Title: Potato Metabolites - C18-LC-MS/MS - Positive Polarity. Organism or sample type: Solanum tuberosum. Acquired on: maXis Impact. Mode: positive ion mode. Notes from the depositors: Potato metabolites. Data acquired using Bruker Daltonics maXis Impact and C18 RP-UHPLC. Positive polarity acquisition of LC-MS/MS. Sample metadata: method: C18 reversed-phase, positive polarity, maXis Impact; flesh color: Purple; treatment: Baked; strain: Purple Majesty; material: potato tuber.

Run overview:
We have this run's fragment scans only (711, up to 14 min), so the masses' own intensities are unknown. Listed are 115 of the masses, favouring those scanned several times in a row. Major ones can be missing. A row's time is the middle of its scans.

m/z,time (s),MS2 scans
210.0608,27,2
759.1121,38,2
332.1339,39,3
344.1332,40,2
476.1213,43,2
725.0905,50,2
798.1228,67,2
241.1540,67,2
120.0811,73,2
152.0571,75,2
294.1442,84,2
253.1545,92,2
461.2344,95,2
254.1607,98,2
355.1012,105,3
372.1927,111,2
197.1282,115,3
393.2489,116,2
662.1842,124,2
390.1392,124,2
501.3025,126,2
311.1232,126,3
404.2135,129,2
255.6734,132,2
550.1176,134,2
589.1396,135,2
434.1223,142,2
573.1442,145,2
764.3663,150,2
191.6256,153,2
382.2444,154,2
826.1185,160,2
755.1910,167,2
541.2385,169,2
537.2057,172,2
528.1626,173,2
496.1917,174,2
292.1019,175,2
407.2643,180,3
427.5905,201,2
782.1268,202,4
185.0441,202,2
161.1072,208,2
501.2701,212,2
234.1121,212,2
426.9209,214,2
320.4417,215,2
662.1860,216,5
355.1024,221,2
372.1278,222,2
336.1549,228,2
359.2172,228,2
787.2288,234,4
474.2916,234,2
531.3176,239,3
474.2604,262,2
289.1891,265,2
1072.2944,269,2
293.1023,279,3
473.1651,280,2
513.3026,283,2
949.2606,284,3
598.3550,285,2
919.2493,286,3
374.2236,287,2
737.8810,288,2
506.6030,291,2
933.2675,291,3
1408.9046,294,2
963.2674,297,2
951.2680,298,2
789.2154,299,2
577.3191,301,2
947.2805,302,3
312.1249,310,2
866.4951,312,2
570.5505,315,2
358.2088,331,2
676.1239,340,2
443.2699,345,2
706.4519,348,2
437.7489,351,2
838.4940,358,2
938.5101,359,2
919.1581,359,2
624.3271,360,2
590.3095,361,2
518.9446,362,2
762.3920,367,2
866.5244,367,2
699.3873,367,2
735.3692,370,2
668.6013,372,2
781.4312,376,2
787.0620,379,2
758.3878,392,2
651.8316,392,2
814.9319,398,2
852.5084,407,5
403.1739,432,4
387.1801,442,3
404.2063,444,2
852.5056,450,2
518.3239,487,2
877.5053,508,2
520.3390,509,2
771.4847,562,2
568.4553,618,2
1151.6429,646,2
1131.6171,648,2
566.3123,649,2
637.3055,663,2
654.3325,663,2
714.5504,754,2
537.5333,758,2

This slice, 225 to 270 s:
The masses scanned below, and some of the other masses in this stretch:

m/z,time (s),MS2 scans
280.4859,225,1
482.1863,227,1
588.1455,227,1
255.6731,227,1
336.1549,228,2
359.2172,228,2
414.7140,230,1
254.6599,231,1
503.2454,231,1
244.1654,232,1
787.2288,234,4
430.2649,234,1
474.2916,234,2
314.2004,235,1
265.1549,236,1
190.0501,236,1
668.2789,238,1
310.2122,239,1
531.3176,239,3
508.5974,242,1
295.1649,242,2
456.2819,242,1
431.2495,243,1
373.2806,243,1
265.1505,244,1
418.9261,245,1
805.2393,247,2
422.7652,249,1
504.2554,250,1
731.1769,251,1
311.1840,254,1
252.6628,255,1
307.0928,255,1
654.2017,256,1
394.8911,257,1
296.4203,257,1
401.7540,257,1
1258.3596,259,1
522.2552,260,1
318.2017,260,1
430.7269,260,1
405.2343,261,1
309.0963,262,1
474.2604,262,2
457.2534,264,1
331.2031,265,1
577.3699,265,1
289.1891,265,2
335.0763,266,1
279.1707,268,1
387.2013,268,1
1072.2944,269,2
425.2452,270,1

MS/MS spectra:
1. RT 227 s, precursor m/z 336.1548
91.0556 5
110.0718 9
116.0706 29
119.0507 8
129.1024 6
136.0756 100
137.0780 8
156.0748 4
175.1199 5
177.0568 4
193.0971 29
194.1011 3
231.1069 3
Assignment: Tentatively Gly-Tyr-Pro, NCC(=O)NC(Cc1ccc(O)cc1)C(=O)N1CCCC1C(=O)O or a related isomer (C16H21N3O5, [M+H]+). Estimated probability 0.50.
Peaks:
m/z 110.0718 C5H8N3+
m/z 116.0706 C5H10NO2+
m/z 136.0756 C8H10NO+
m/z 193.0971 C10H13N2O2+
Chance of each structure for C16H21N3O5 [M+H]+:
Gly-Tyr-Pro, NCC(=O)NC(Cc1ccc(O)cc1)C(=O)N1CCCC1C(=O)O, p=0.43
Tyr-Gly-Pro, NC(Cc1ccc(O)cc1)C(=O)NCC(=O)N1CCCC1C(=O)O, p=0.05
other, p=0.52

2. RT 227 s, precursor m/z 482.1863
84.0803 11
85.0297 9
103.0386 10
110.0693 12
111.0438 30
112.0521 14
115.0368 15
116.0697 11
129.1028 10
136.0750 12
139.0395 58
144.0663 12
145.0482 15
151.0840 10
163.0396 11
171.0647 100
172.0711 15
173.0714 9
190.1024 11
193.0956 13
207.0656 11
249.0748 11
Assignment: Likely formula C19H28O13 ([M+NH4]+, ion C19H32NO13+). A better scan would help confirm this. Estimated probability 0.88.
Peaks:
m/z 103.0386 C4H7O3+
m/z 111.0438 C6H7O2+
m/z 139.0395 C7H7O3+
m/z 163.0396 C9H7O3+
m/z 171.0647 C8H11O4+
m/z 207.0656 C11H11O4+
m/z 249.0748 C13H13O5+

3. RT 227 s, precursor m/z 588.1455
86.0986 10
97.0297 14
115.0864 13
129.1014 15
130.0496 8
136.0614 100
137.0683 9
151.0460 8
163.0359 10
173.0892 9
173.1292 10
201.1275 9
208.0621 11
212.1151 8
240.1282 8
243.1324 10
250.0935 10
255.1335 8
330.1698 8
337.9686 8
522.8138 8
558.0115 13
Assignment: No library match. No formula scored well. By mass alone: 130.0496 C5H8NO3+, 115.0864 C5H11N2O+.

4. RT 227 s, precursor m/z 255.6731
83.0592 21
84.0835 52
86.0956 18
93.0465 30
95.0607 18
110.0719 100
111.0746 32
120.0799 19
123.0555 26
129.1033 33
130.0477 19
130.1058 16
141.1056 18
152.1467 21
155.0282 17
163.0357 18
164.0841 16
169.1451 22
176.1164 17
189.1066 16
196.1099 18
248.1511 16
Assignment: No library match. No formula scored well.

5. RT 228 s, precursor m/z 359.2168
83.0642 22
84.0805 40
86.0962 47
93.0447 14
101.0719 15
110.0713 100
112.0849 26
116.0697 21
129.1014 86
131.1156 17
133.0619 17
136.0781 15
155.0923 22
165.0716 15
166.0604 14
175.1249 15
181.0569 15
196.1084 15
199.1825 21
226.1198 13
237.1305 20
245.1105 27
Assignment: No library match. No formula scored well. By mass alone: 116.0697 C5H10NO2+, 101.0719 C4H9N2O+, 93.0447 C5H5N2+, 86.0962 C5H12N+, 84.0805 C5H10N+.

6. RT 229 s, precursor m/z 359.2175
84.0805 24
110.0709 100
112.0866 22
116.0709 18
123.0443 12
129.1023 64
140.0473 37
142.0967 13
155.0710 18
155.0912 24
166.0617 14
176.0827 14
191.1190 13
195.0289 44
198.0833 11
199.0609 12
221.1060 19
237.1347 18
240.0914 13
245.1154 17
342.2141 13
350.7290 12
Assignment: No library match. No formula scored well. By mass alone: 155.0710 C8H11O3+, 116.0709 C5H10NO2+, 84.0805 C5H10N+.

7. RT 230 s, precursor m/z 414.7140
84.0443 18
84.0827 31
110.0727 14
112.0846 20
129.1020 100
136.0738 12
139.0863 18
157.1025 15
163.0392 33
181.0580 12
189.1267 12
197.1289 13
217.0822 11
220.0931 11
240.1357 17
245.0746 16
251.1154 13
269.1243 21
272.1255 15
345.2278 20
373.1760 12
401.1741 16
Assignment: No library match. No formula scored well. By mass alone: 84.0443 C4H6NO+.

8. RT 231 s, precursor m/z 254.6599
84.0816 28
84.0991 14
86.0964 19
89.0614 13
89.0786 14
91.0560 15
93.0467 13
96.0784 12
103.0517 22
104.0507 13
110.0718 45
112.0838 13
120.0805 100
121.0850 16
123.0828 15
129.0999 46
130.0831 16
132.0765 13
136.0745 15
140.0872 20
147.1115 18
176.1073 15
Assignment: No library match. No formula scored well.

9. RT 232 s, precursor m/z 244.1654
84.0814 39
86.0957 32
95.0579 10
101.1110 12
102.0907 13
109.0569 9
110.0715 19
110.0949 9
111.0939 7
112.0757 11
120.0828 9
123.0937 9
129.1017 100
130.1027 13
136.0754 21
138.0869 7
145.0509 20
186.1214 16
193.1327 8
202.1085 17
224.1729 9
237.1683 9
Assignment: Tentative composition C11H22N3O3+. Estimated probability 0.55. Likely class: Carboxylic acids and derivatives.
Peaks:
m/z 84.0814 C5H10N+
m/z 86.0957 C5H12N+
m/z 102.0907 C5H12NO+
m/z 110.0715 C5H8N3+
m/z 112.0757 C6H10NO+
m/z 136.0754 C8H10NO+
m/z 138.0869 C3H12N3O3+

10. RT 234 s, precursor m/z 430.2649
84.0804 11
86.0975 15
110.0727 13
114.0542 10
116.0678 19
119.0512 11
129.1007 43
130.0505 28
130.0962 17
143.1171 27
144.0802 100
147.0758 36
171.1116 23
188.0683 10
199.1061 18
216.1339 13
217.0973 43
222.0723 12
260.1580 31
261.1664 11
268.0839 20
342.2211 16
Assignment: Likely formula C19H35N5O6 ([M+H]+, ion C19H36N5O6+). A better scan would help confirm this. Estimated probability 0.90.
Peaks:
m/z 84.0804 C5H10N+
m/z 86.0975 C5H12N+
m/z 114.0542 C5H8NO2+
m/z 130.0505 C5H8NO3+
m/z 143.1171 C7H15N2O+
m/z 144.0802 C10H10N+
m/z 147.0758 C5H11N2O3+
m/z 199.1061 C7H13N5O2+•
m/z 216.1339 C9H18N3O3+
m/z 217.0973 C12H13N2O2+
m/z 222.0723 C6H12N3O6+

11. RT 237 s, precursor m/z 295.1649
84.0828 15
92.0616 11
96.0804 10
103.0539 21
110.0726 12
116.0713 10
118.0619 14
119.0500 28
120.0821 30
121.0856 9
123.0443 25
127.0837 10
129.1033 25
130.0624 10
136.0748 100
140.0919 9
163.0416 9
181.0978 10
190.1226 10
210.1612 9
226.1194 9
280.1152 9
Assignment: Likely formula C15H22N2O4 ([M+H]+, ion C15H23N2O4+). Estimated probability 0.89.
Peaks:
m/z 92.0616 C7H8+•
m/z 96.0804 C6H10N+
m/z 103.0539 C8H7+
m/z 116.0713 C5H10NO2+
m/z 119.0500 C8H7O+
m/z 123.0443 C7H7O2+
m/z 136.0748 C8H10NO+
m/z 181.0978 C9H13N2O2+
m/z 190.1226 C12H16NO+

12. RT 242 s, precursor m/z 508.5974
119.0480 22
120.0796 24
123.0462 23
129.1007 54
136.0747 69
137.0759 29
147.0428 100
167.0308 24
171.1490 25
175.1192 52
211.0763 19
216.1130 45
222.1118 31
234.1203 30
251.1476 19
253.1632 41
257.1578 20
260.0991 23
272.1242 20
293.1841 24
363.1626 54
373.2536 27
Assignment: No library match. No formula scored well.

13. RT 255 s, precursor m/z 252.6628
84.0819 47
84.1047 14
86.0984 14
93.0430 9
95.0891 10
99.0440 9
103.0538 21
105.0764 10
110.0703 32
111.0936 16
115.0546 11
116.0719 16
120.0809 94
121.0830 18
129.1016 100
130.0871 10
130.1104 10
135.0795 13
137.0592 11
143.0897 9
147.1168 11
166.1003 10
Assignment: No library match. No formula scored well.

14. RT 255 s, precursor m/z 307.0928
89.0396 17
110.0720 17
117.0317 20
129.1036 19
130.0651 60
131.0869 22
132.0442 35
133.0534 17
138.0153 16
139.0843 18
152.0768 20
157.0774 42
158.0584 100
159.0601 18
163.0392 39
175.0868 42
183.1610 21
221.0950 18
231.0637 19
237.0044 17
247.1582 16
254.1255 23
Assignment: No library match. No formula scored well. By mass alone: 130.0651 C9H8N+, 89.0396 C7H5+.

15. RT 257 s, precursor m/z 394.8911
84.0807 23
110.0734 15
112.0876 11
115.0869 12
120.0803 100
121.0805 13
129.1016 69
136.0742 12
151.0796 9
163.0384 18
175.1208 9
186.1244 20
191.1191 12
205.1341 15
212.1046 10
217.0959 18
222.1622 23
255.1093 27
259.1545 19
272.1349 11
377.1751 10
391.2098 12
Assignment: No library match. No formula scored well. By mass alone: 115.0869 C5H11N2O+, 84.0807 C5H10N+.

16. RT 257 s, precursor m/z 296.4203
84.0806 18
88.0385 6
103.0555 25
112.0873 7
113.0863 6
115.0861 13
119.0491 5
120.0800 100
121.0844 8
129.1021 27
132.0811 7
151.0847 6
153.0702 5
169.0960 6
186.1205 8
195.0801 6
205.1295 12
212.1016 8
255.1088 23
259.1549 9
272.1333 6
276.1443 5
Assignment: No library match. No formula scored well. By mass alone: 88.0385 C3H6NO2+, 84.0806 C5H10N+.

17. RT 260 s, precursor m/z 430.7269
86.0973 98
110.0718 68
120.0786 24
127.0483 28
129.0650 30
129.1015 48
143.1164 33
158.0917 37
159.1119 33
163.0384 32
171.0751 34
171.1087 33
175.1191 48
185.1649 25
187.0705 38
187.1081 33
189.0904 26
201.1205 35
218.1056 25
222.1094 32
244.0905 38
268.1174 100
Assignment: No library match. No formula scored well. By mass alone: 86.0973 C5H12N+.

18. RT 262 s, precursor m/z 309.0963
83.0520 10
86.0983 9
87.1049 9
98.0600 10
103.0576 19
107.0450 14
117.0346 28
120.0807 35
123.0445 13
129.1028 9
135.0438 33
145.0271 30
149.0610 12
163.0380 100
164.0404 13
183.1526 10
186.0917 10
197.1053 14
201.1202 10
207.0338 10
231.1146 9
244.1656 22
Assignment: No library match. No formula scored well. Neutral losses: C6H10O4 to 163.0380. By mass alone: 123.0445 C7H7O2+.

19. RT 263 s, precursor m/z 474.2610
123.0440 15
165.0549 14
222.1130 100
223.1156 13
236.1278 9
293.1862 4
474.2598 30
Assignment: Likely Di-dihydrocaffeoyl spermidine, O=C(CCc1ccc(O)c(O)c1)NCCCCNCCCNC(=O)CCc1ccc(O)c(O)c1 (C25H35N3O6, [M+H]+). Estimated probability 0.81.
Peaks:
m/z 123.0440 C7H7O2+
m/z 165.0549 C9H9O3+
m/z 222.1130 C12H16NO3+
m/z 236.1278 C13H18NO3+
m/z 293.1862 C16H25N2O3+
m/z 474.2598 precursor
Chance of each structure for C25H35N3O6 [M+H]+:
Di-dihydrocaffeoyl spermidine, O=C(CCc1ccc(O)c(O)c1)NCCCCNCCCNC(=O)CCc1ccc(O)c(O)c1, p=0.81
NCCCCN(CCCNC(=O)CCc1ccc(O)c(O)c1)C(=O)CCc1ccc(O)c(O)c1, p=0.06
NCCCNCCCCN(C(=O)CCc1ccc(O)c(O)c1)C(=O)CCc1ccc(O)c(O)c1, p=0.03
NCCCN(CCCCNC(=O)CCc1ccc(O)c(O)c1)C(=O)CCc1ccc(O)c(O)c1, p=0.03
other, p=0.07

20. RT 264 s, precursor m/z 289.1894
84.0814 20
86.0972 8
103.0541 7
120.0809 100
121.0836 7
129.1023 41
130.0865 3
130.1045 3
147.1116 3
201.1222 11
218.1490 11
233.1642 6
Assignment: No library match. Tentative formulas, best first: C17H25N2O2+ 0.14. By mass alone: 103.0541 C8H7+, 86.0972 C5H12N+, 84.0814 C5H10N+.

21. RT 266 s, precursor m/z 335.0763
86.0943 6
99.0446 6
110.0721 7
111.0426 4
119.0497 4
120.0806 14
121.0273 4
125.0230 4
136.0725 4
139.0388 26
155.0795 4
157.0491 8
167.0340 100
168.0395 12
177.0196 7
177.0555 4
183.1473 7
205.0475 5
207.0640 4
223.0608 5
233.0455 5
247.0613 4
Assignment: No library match. No formula scored well. By mass alone: 99.0446 C5H7O2+.

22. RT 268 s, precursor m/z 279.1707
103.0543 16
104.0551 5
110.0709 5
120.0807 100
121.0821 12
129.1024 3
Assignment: Likely formula C15H22N2O3 ([M+H]+, ion C15H23N2O3+). A better scan would help confirm this. Estimated probability 0.74.
Peaks:
m/z 103.0543 C8H7+

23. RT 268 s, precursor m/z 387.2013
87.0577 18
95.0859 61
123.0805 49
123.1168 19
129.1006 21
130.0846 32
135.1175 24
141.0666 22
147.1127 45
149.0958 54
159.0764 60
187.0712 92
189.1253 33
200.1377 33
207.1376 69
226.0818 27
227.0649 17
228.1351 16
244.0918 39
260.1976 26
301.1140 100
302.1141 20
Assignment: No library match. No formula scored well. Neutral losses: C6H12O6 to 207.1376. By mass alone: 135.1175 C10H15+, 123.1168 C9H15+, 95.0859 C7H11+.

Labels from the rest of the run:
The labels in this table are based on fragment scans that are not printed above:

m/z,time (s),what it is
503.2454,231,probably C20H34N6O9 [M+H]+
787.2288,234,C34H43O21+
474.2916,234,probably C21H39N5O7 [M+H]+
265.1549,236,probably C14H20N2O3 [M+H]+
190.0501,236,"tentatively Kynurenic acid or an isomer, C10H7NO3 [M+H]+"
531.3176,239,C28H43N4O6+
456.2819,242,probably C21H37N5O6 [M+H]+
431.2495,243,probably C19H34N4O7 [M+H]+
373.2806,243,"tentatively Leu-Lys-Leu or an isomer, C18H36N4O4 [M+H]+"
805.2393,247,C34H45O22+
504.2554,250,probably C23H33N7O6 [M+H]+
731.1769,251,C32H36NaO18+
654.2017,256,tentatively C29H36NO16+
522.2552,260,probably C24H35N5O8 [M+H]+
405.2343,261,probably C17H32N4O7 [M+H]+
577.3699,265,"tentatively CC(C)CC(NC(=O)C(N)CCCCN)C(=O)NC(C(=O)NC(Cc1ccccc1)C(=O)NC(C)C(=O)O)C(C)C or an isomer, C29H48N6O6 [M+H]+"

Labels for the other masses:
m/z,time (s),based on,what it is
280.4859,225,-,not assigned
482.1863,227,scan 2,probably C19H28O13 [M+NH4]+
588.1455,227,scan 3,not assigned
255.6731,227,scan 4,not assigned
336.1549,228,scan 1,"tentatively Gly-Tyr-Pro or an isomer, C16H21N3O5 [M+H]+"
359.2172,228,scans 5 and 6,not assigned
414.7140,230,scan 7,not assigned
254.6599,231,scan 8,not assigned
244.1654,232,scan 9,tentatively C11H22N3O3+
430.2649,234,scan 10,probably C19H35N5O6 [M+H]+
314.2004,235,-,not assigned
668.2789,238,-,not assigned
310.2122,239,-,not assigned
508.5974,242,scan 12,not assigned
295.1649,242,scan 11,probably C15H22N2O4 [M+H]+
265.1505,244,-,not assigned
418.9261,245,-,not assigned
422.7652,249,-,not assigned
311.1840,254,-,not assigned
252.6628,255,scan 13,not assigned
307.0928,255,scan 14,not assigned
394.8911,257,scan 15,not assigned
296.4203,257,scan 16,not assigned
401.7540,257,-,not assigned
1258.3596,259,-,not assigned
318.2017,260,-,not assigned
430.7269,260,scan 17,not assigned
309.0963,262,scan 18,not assigned
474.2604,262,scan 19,"likely Di-dihydrocaffeoyl spermidine, C25H35N3O6 [M+H]+"
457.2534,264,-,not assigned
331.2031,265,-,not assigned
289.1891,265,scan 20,not assigned
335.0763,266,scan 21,not assigned
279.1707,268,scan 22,probably C15H22N2O3 [M+H]+
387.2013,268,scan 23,not assigned
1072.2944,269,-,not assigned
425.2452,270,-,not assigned